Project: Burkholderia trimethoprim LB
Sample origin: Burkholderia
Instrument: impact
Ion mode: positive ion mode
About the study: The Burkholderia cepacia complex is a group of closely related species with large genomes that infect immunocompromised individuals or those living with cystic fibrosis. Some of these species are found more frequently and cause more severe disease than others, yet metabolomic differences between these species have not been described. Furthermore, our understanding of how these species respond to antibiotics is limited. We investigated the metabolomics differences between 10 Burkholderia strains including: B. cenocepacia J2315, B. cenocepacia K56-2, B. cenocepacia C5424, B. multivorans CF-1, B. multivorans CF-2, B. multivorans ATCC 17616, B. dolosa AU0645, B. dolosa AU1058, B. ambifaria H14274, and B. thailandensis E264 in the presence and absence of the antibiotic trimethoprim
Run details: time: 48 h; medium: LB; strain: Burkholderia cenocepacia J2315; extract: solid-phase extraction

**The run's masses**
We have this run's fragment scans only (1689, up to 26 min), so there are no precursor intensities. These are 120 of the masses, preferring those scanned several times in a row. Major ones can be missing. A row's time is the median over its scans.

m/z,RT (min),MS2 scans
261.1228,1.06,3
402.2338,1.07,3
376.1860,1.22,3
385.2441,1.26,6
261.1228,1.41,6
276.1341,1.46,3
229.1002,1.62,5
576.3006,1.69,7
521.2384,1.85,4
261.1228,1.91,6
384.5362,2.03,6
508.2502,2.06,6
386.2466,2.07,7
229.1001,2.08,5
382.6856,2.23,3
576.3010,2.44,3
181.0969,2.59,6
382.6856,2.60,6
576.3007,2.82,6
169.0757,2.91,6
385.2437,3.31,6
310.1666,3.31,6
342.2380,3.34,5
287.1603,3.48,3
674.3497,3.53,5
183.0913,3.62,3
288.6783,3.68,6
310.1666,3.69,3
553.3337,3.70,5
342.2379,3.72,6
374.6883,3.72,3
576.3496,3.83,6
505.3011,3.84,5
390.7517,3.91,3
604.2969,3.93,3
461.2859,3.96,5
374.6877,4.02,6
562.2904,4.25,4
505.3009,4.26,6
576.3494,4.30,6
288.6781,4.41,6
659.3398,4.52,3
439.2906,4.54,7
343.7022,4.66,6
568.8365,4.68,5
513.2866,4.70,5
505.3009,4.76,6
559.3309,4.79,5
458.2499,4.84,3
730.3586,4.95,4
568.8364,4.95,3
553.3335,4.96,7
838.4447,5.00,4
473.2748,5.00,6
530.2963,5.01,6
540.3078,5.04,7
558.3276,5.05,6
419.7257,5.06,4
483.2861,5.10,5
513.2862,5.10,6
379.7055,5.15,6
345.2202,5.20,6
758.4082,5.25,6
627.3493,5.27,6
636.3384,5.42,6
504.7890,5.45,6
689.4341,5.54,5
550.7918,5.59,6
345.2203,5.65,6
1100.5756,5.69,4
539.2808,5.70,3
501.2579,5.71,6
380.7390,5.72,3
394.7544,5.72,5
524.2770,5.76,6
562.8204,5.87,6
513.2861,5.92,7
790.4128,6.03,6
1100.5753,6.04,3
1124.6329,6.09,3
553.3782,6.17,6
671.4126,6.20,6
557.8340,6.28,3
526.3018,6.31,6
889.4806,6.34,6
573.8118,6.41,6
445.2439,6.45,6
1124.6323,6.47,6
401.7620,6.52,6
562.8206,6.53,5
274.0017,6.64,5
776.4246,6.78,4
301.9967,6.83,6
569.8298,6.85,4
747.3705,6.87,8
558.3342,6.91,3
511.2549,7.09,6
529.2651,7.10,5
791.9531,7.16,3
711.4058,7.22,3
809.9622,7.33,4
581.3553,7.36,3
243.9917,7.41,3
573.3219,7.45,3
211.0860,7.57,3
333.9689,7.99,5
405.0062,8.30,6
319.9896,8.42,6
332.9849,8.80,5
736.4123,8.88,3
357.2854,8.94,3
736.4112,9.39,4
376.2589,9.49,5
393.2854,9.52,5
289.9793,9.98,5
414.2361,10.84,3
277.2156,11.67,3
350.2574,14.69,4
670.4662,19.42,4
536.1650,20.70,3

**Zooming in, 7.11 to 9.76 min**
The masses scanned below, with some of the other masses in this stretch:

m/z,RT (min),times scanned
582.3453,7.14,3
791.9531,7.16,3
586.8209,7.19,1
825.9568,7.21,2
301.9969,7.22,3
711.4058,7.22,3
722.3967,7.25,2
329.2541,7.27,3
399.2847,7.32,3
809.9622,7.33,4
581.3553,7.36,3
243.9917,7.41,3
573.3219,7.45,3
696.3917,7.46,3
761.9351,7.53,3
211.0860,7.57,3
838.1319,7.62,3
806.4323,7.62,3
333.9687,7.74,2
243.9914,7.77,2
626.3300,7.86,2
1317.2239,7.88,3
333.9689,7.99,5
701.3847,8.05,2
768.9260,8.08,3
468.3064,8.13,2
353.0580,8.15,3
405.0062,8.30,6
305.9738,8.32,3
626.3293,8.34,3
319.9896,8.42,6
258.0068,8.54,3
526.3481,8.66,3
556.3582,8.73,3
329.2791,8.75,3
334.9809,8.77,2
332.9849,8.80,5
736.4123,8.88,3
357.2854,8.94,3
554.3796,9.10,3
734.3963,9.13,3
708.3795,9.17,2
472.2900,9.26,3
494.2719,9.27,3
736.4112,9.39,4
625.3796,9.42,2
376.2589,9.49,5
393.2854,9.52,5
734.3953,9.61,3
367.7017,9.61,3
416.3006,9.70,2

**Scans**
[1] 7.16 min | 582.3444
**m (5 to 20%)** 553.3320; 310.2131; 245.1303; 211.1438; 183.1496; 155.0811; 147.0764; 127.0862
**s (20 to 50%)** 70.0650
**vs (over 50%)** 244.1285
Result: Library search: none. No formula scored well. Fragments with one fitting formula: 155.0811 C7H11N2O2+, 147.0764 C5H11N2O3+, 70.0650 C4H8N+. Often a marker: 70.0650 (proline immonium); isomers are possible.

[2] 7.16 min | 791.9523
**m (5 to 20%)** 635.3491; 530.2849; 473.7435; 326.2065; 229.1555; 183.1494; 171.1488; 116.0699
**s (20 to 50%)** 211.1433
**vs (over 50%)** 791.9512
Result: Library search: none. No formula scored well. Fragments with one fitting formula: 116.0699 C5H10NO2+.

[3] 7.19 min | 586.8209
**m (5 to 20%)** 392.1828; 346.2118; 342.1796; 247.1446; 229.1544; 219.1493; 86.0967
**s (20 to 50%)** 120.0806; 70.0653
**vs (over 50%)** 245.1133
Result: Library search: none. No formula scored well. Fragments with one fitting formula: 120.0806 C8H10N+, 86.0967 C5H12N+, 70.0653 C4H8N+. Often a marker: 120.0806 (phenylalanine immonium), 86.0967 (leucine or isoleucine immonium), 70.0653 (proline immonium); isomers are possible.

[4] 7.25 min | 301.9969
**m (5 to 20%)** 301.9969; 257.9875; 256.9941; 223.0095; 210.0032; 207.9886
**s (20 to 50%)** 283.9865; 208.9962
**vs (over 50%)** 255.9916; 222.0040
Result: Ion C11H12NO3S3+, likely [M+H]+ of C11H11NO3S3; structure open.
Assigned peaks:
  207.9886 = C9H6NOS2+
  208.9962 = C9H7NOS2+•
  210.0032 = C9H8NOS2+
  222.0040 = C10H8NOS2+
  255.9916 = C10H10NOS3+
  283.9865 = C11H10NO2S3+
  301.9969 = C11H12NO3S3+ (precursor)

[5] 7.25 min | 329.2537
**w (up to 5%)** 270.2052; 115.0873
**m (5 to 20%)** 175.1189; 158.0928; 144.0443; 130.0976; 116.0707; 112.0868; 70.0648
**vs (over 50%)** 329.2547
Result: Putatively C10:0 N-Acyl Arginine (C16H32N4O3, [M+H]+): CCCCCCCCCC(=O)NC(CCCN=C(N)N)C(=O)O.
Assigned peaks:
  70.0648 = C4H8N+
  112.0868 = C5H10N3+
  115.0873 = C5H11N2O+
  116.0707 = C5H10NO2+
  130.0976 = C5H12N3O+
  158.0928 = C6H12N3O2+ (*C(CCCN=C(N)N)C(=O)O)
  175.1189 = C6H15N4O2+ (*NC(CCCN=C(N)N)C(=O)O)
  329.2547 = C16H33N4O3+ (precursor)

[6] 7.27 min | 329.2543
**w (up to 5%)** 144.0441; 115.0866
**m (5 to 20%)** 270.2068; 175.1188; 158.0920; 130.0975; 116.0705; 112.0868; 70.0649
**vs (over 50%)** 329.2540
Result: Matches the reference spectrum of C10:0 N-Acyl Arginine. Formula C16H32N4O3, ion [M+H]+, structure CCCCCCCCCC(=O)NC(CCCN=C(N)N)C(=O)O.
Assigned peaks:
  70.0649 = C4H8N+
  112.0868 = C5H10N3+
  115.0866 = C5H11N2O+
  116.0705 = C5H10NO2+
  130.0975 = C5H12N3O+
  158.0920 = C6H12N3O2+ (*C(CCCN=C(N)N)C(=O)O)
  175.1188 = C6H15N4O2+ (*NC(CCCN=C(N)N)C(=O)O)
  270.2068 = C15H28NO3+ (*CCCC(NC(=O)CCCCCCCCC)C(=O)O)
  329.2540 = C16H33N4O3+ (precursor)

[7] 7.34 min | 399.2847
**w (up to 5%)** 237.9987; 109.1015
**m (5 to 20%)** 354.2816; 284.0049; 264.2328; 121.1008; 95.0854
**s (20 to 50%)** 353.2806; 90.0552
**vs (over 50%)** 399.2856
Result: Ion C21H39N2O5+, likely [M+H]+ of C21H38N2O5; structure open.
Assigned peaks:
  90.0552 = C3H8NO2+
  95.0854 = C7H11+
  109.1015 = C8H13+
  121.1008 = C9H13+
  264.2328 = C17H30NO+
  353.2806 = C20H37N2O3+
  399.2856 = C21H39N2O5+ (precursor)

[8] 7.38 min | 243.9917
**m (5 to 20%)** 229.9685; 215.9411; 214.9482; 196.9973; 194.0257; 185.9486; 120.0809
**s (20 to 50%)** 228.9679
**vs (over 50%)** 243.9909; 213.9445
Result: Ion C9H10NOS3+, likely [M+H]+ of C9H9NOS3; structure open.
Assigned peaks:
  120.0809 = C8H10N+
  213.9445 = C7H4NOS3+
  228.9679 = C8H7NOS3+•
  243.9909 = C9H10NOS3+ (precursor)
Structure candidates for C9H9NOS3 [M+H]+, most likely first:
  CSc1nc2ccc(O)c(SC)c2s1 (in silico): 8%
  CSc1cc(O)c2nc(SC)sc2c1 (in silico): 5%
  CSc1nc2c(SC)cc(O)cc2s1 (in silico): 3%
  not listed: 84%

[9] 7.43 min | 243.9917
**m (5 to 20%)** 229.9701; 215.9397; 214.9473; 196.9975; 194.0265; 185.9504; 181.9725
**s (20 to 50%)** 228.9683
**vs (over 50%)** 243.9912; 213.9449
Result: Ion C9H10NOS3+, likely [M+H]+ of C9H9NOS3; structure open.
Assigned peaks:
  181.9725 = C7H4NOS2+
  185.9504 = C6H4NS3+
  213.9449 = C7H4NOS3+
  228.9683 = C8H7NOS3+•
  243.9912 = C9H10NOS3+ (precursor)
Structure candidates for C9H9NOS3 [M+H]+, most likely first:
  CSc1nc2ccc(O)c(SC)c2s1 (in silico): 8%
  CSc1cc(O)c2nc(SC)sc2c1 (in silico): 5%
  CSc1nc2c(SC)cc(O)cc2s1 (in silico): 3%
  not listed: 84%

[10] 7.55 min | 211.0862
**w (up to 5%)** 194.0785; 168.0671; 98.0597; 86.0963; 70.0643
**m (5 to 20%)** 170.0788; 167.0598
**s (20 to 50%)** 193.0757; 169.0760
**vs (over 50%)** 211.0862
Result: C13H10N2O, [M+H]+: 1-acetyl beta carboline or an isomer (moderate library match). c12ccccc1[nH]c1c(C(C)=O)nccc12. Class: Alkaloids and derivatives / Harmala alkaloids.
Assigned peaks:
  167.0598 = C11H7N2+
  169.0760 = C11H9N2+
  193.0757 = C13H9N2+
  211.0862 = C13H11N2O+ (precursor)

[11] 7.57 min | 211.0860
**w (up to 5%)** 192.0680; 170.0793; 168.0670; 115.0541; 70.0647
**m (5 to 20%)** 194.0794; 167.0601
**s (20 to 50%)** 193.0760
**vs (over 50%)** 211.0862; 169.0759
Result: Level 2: 1-acetyl beta carboline | C13H10N2O | [M+H]+ | CC(=O)c1nccc2c1[nH]c1ccccc12.
Assigned peaks:
  167.0601 = C11H7N2+
  169.0759 = C11H9N2+
  193.0760 = C13H9N2+
  211.0862 = C13H11N2O+ (precursor)

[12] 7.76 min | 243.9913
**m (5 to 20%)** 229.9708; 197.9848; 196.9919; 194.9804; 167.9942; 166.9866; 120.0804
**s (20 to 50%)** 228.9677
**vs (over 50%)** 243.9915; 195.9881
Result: Ion C9H10NOS3+, likely [M+H]+ of C9H9NOS3; structure open. Class: Benzothiazoles.
Assigned peaks:
  120.0804 = C8H10N+
  166.9866 = C7H5NS2+•
  167.9942 = C7H6NS2+
  194.9804 = C8H5NOS2+•
  195.9881 = C8H6NOS2+
  228.9677 = C8H7NOS3+•
  243.9915 = C9H10NOS3+ (precursor)
Structure candidates for C9H9NOS3 [M+H]+, most likely first:
  CSc1c(O)cc2scnc2c1SC (in silico): 7%
  CSc1nc2ccc(O)c(SC)c2s1 (in silico): 4%
  not listed: 89%

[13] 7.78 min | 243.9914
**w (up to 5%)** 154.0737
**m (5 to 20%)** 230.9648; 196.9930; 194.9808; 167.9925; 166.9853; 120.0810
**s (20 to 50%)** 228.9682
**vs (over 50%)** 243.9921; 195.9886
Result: Ion C9H10NOS3+, likely [M+H]+ of C9H9NOS3; structure open. Class: Benzothiazoles.
Assigned peaks:
  120.0810 = C8H10N+
  166.9853 = C7H5NS2+•
  194.9808 = C8H5NOS2+•
  195.9886 = C8H6NOS2+
  228.9682 = C8H7NOS3+•
  243.9921 = C9H10NOS3+ (precursor)
Structure candidates for C9H9NOS3 [M+H]+, most likely first:
  CSc1c(O)cc2scnc2c1SC (in silico): 7%
  CSc1nc2ccc(O)c(SC)c2s1 (in silico): 4%
  not listed: 89%

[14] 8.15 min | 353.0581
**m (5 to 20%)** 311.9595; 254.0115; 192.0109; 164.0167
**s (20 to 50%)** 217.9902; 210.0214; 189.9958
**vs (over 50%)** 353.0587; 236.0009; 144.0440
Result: Ion C18H13N2O4S+, likely [M+H]+ of C18H12N2O4S; structure open.
Assigned peaks:
  144.0440 = C9H6NO+
  164.0167 = C8H6NOS+
  192.0109 = C9H6NO2S+
  210.0214 = C9H8NO3S+
  236.0009 = C10H6NO4S+
  353.0587 = C18H13N2O4S+ (precursor)

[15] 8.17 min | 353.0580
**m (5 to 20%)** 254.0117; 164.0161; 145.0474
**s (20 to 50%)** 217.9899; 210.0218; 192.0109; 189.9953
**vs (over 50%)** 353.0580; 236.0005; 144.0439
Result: Ion C18H13N2O4S+, likely [M+H]+ of C18H12N2O4S; structure open.
Assigned peaks:
  144.0439 = C9H6NO+
  164.0161 = C8H6NOS+
  192.0109 = C9H6NO2S+
  210.0218 = C9H8NO3S+
  236.0005 = C10H6NO4S+
  353.0580 = C18H13N2O4S+ (precursor)

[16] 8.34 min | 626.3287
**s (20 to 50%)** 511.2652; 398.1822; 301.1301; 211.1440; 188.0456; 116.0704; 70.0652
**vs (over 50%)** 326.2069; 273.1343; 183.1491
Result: Ion C31H44N7O7+, likely [M+H]+ of C31H43N7O7; structure open. Class: Carboxylic acids and derivatives.
Assigned peaks:
  70.0652 = C4H8N+
  116.0704 = C5H10NO2+
  188.0456 = C9H6N3O2+
  211.1440 = C11H19N2O2+
  273.1343 = C14H17N4O2+
  301.1301 = C15H17N4O3+
  326.2069 = C16H28N3O4+
  398.1822 = C20H24N5O4+
  511.2652 = C26H35N6O5+

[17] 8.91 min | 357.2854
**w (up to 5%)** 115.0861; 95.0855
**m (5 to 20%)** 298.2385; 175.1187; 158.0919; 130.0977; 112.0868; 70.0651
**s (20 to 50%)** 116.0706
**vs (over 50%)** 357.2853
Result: [M+H]+, C18H36N4O3, CCCCCCCCCCCC(=O)NC(CCCN=C(N)N)C(=O)O, Arg-C12:0 [level 2] Branching and double-bond position are not determined by this spectrum. Class: Carboxylic acids and derivatives.
Assigned peaks:
  70.0651 = C4H8N+
  95.0855 = C7H11+
  112.0868 = C5H10N3+
  115.0861 = C5H11N2O+
  116.0706 = C5H10NO2+
  130.0977 = C5H12N3O+
  158.0919 = C6H12N3O2+
  175.1187 = C6H15N4O2+
  298.2385 = C17H32NO3+
  357.2853 = C18H37N4O3+ (precursor)

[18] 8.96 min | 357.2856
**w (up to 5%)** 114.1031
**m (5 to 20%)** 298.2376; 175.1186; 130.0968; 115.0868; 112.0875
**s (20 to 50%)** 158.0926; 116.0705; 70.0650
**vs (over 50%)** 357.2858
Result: Neutral formula C18H36N4O3 ([M+H]+); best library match Arg-C12:0, SMILES CCCCCCCCCCCC(=O)NC(CCCN=C(N)N)C(=O)O. Chain, branch and double-bond positions are not determined.
Assigned peaks:
  70.0650 = C4H8N+
  112.0875 = C5H10N3+
  114.1031 = C5H12N3+
  115.0868 = C5H11N2O+
  116.0705 = C5H10NO2+
  130.0968 = C5H12N3O+
  158.0926 = C6H12N3O2+
  175.1186 = C6H15N4O2+
  298.2376 = C17H32NO3+
  357.2858 = C18H37N4O3+ (precursor)

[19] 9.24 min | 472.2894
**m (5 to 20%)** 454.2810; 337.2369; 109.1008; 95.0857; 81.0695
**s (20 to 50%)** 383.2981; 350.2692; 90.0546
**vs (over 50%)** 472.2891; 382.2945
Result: The ion is C24H42NO8+. Class: Carboxylic acids and derivatives.
Assigned peaks:
  81.0695 = C6H9+
  90.0546 = C3H8NO2+
  95.0857 = C7H11+
  109.1008 = C8H13+
  337.2369 = C20H33O4+
  350.2692 = C21H36NO3+
  382.2945 = C22H40NO4+
  454.2810 = C24H40NO7+
  472.2891 = C24H42NO8+ (precursor)

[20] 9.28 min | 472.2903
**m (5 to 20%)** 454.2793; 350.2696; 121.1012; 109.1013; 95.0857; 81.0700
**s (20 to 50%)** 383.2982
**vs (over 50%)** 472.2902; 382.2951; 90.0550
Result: The ion is C24H42NO8+.
Assigned peaks:
  81.0700 = C6H9+
  90.0550 = C3H8NO2+
  95.0857 = C7H11+
  109.1013 = C8H13+
  121.1012 = C9H13+
  350.2696 = C21H36NO3+
  382.2951 = C22H40NO4+
  454.2793 = C24H40NO7+
  472.2902 = C24H42NO8+ (precursor)

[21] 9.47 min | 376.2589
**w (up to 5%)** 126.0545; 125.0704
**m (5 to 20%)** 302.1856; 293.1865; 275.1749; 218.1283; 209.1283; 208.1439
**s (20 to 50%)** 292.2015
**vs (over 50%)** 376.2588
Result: The ion is C21H34N3O3+. Class: Benzene and substituted derivatives.
Assigned peaks:
  125.0704 = C6H9N2O+
  126.0545 = C6H8NO2+
  208.1439 = C11H18N3O+
  209.1283 = C11H17N2O2+
  218.1283 = C12H16N3O+
  275.1749 = C16H23N2O2+
  292.2015 = C16H26N3O2+
  293.1865 = C16H25N2O3+
  302.1856 = C17H24N3O2+
  376.2588 = C21H34N3O3+ (precursor)

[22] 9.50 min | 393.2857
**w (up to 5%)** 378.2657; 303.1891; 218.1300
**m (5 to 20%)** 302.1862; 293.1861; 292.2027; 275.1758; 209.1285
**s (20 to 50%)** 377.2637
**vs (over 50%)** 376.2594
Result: Tentatively CC(C)(C)C(=O)Nc1cc(NC(=O)C(C)(C)C)cc(NC(=O)C(C)(C)C)c1 (C21H33N3O3, [M+NH4]+). Class: Benzene and substituted derivatives.
Assigned peaks:
  209.1285 = C11H17N2O2+
  275.1758 = C16H23N2O2+
  292.2027 = C16H26N3O2+
  293.1861 = C16H25N2O3+
  302.1862 = C19H26O3+•
  376.2594 = C21H34N3O3+
Structure candidates for C21H33N3O3 [M+NH4]+, most likely first:
  CC(C)(C)C(=O)Nc1cc(NC(=O)C(C)(C)C)cc(NC(=O)C(C)(C)C)c1: 67%
  N-[3,5-bis(2-methylbutanoylamino)phenyl]-2-methylbutanamide, CCC(C)C(=O)Nc1cc(NC(=O)C(C)CC)cc(NC(=O)C(C)CC)c1: 5%
  not listed: 28%

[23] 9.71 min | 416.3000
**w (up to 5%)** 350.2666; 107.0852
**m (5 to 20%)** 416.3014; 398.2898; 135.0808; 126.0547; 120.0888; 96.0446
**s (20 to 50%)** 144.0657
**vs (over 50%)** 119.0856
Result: Best ion formula, uncertain: C22H42NO6+.
Assigned peaks:
  96.0446 = C5H6NO+
  107.0852 = C8H11+
  119.0856 = C9H11+
  126.0547 = C6H8NO2+
  135.0808 = C9H11O+
  144.0657 = C6H10NO3+
  398.2898 = C22H40NO5+
  416.3014 = C22H42NO6+ (precursor)

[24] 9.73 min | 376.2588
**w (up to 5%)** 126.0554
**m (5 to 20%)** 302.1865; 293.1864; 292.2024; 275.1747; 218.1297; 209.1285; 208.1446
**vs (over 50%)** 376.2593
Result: This mass peaks at the same time as that of scan 22, and the two masses fit one molecule, C21H33N3O3, as [M+NH4]+ there and [M+H]+ here. The ion is then C21H34N3O3+.
Assigned peaks:
  126.0554 = C6H8NO2+
  208.1446 = C11H18N3O+
  209.1285 = C11H17N2O2+
  275.1747 = C16H23N2O2+
  292.2024 = C16H26N3O2+
  293.1864 = C16H25N2O3+
  302.1865 = C17H24N3O2+
  376.2593 = C21H34N3O3+ (precursor)

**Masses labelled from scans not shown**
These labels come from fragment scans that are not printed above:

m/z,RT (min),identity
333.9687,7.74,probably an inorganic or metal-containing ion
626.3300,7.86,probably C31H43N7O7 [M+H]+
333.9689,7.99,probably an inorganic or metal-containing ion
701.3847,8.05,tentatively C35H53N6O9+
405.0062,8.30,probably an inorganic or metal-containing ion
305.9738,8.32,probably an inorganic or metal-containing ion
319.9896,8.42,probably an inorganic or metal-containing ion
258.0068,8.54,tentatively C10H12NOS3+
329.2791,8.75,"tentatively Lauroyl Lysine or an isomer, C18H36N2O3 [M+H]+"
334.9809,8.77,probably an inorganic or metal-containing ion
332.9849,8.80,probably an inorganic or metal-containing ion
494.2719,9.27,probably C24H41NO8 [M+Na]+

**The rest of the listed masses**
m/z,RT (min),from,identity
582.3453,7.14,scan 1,unlabelled
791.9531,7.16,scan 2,unlabelled
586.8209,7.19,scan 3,unlabelled
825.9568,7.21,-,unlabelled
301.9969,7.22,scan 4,probably C11H11NO3S3 [M+H]+
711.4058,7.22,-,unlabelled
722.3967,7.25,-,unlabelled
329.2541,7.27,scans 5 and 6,"putatively C10:0 N-Acyl Arginine, C16H32N4O3 [M+H]+"
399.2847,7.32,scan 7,probably C21H38N2O5 [M+H]+
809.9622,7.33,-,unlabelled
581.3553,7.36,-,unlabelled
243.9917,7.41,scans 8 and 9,probably C9H9NOS3 [M+H]+
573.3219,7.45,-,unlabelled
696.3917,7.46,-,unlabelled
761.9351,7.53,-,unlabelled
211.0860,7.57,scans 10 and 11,"putatively 1-acetyl beta carboline, C13H10N2O [M+H]+"
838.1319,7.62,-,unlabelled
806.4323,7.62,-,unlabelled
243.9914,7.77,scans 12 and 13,probably C9H9NOS3 [M+H]+
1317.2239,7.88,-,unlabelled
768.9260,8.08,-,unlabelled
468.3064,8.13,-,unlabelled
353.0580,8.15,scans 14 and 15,probably C18H12N2O4S [M+H]+
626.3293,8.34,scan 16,probably C31H43N7O7 [M+H]+
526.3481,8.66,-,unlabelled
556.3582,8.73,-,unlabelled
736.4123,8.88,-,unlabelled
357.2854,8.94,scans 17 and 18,"putatively Arg-C12:0 or an isomer, C18H36N4O3 [M+H]+"
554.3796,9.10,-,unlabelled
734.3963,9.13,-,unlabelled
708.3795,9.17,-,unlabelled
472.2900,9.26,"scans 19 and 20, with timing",probably [M+H]+ of the molecule that gives 494.2719 (C24H41NO8)
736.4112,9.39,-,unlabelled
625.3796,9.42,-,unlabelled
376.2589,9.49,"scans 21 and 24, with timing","probably [M+H]+ of the molecule that gives 393.2854 (C21H33N3O3), usually a lab contaminant"
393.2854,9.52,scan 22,"tentatively CC(C)(C)C(=O)Nc1cc(NC(=O)C(C)(C)C)cc(NC(=O)C(C)(C)C)c1, C21H33N3O3 [M+NH4]+, usually a lab contaminant"
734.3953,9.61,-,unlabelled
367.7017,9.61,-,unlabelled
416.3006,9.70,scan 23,tentatively C22H42NO6+

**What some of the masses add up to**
- At 9.27 min, 2 masses probably come from one molecule, C24H41NO8: 494.2719 [M+Na]+ and 472.2900 [M+H]+.
- At 9.52 min, 2 masses probably come from one molecule, tentatively CC(C)(C)C(=O)Nc1cc(NC(=O)C(C)(C)C)cc(NC(=O)C(C)(C)C)c1 (C21H33N3O3), usually a lab contaminant: 393.2854 [M+NH4]+ and 376.2589 [M+H]+.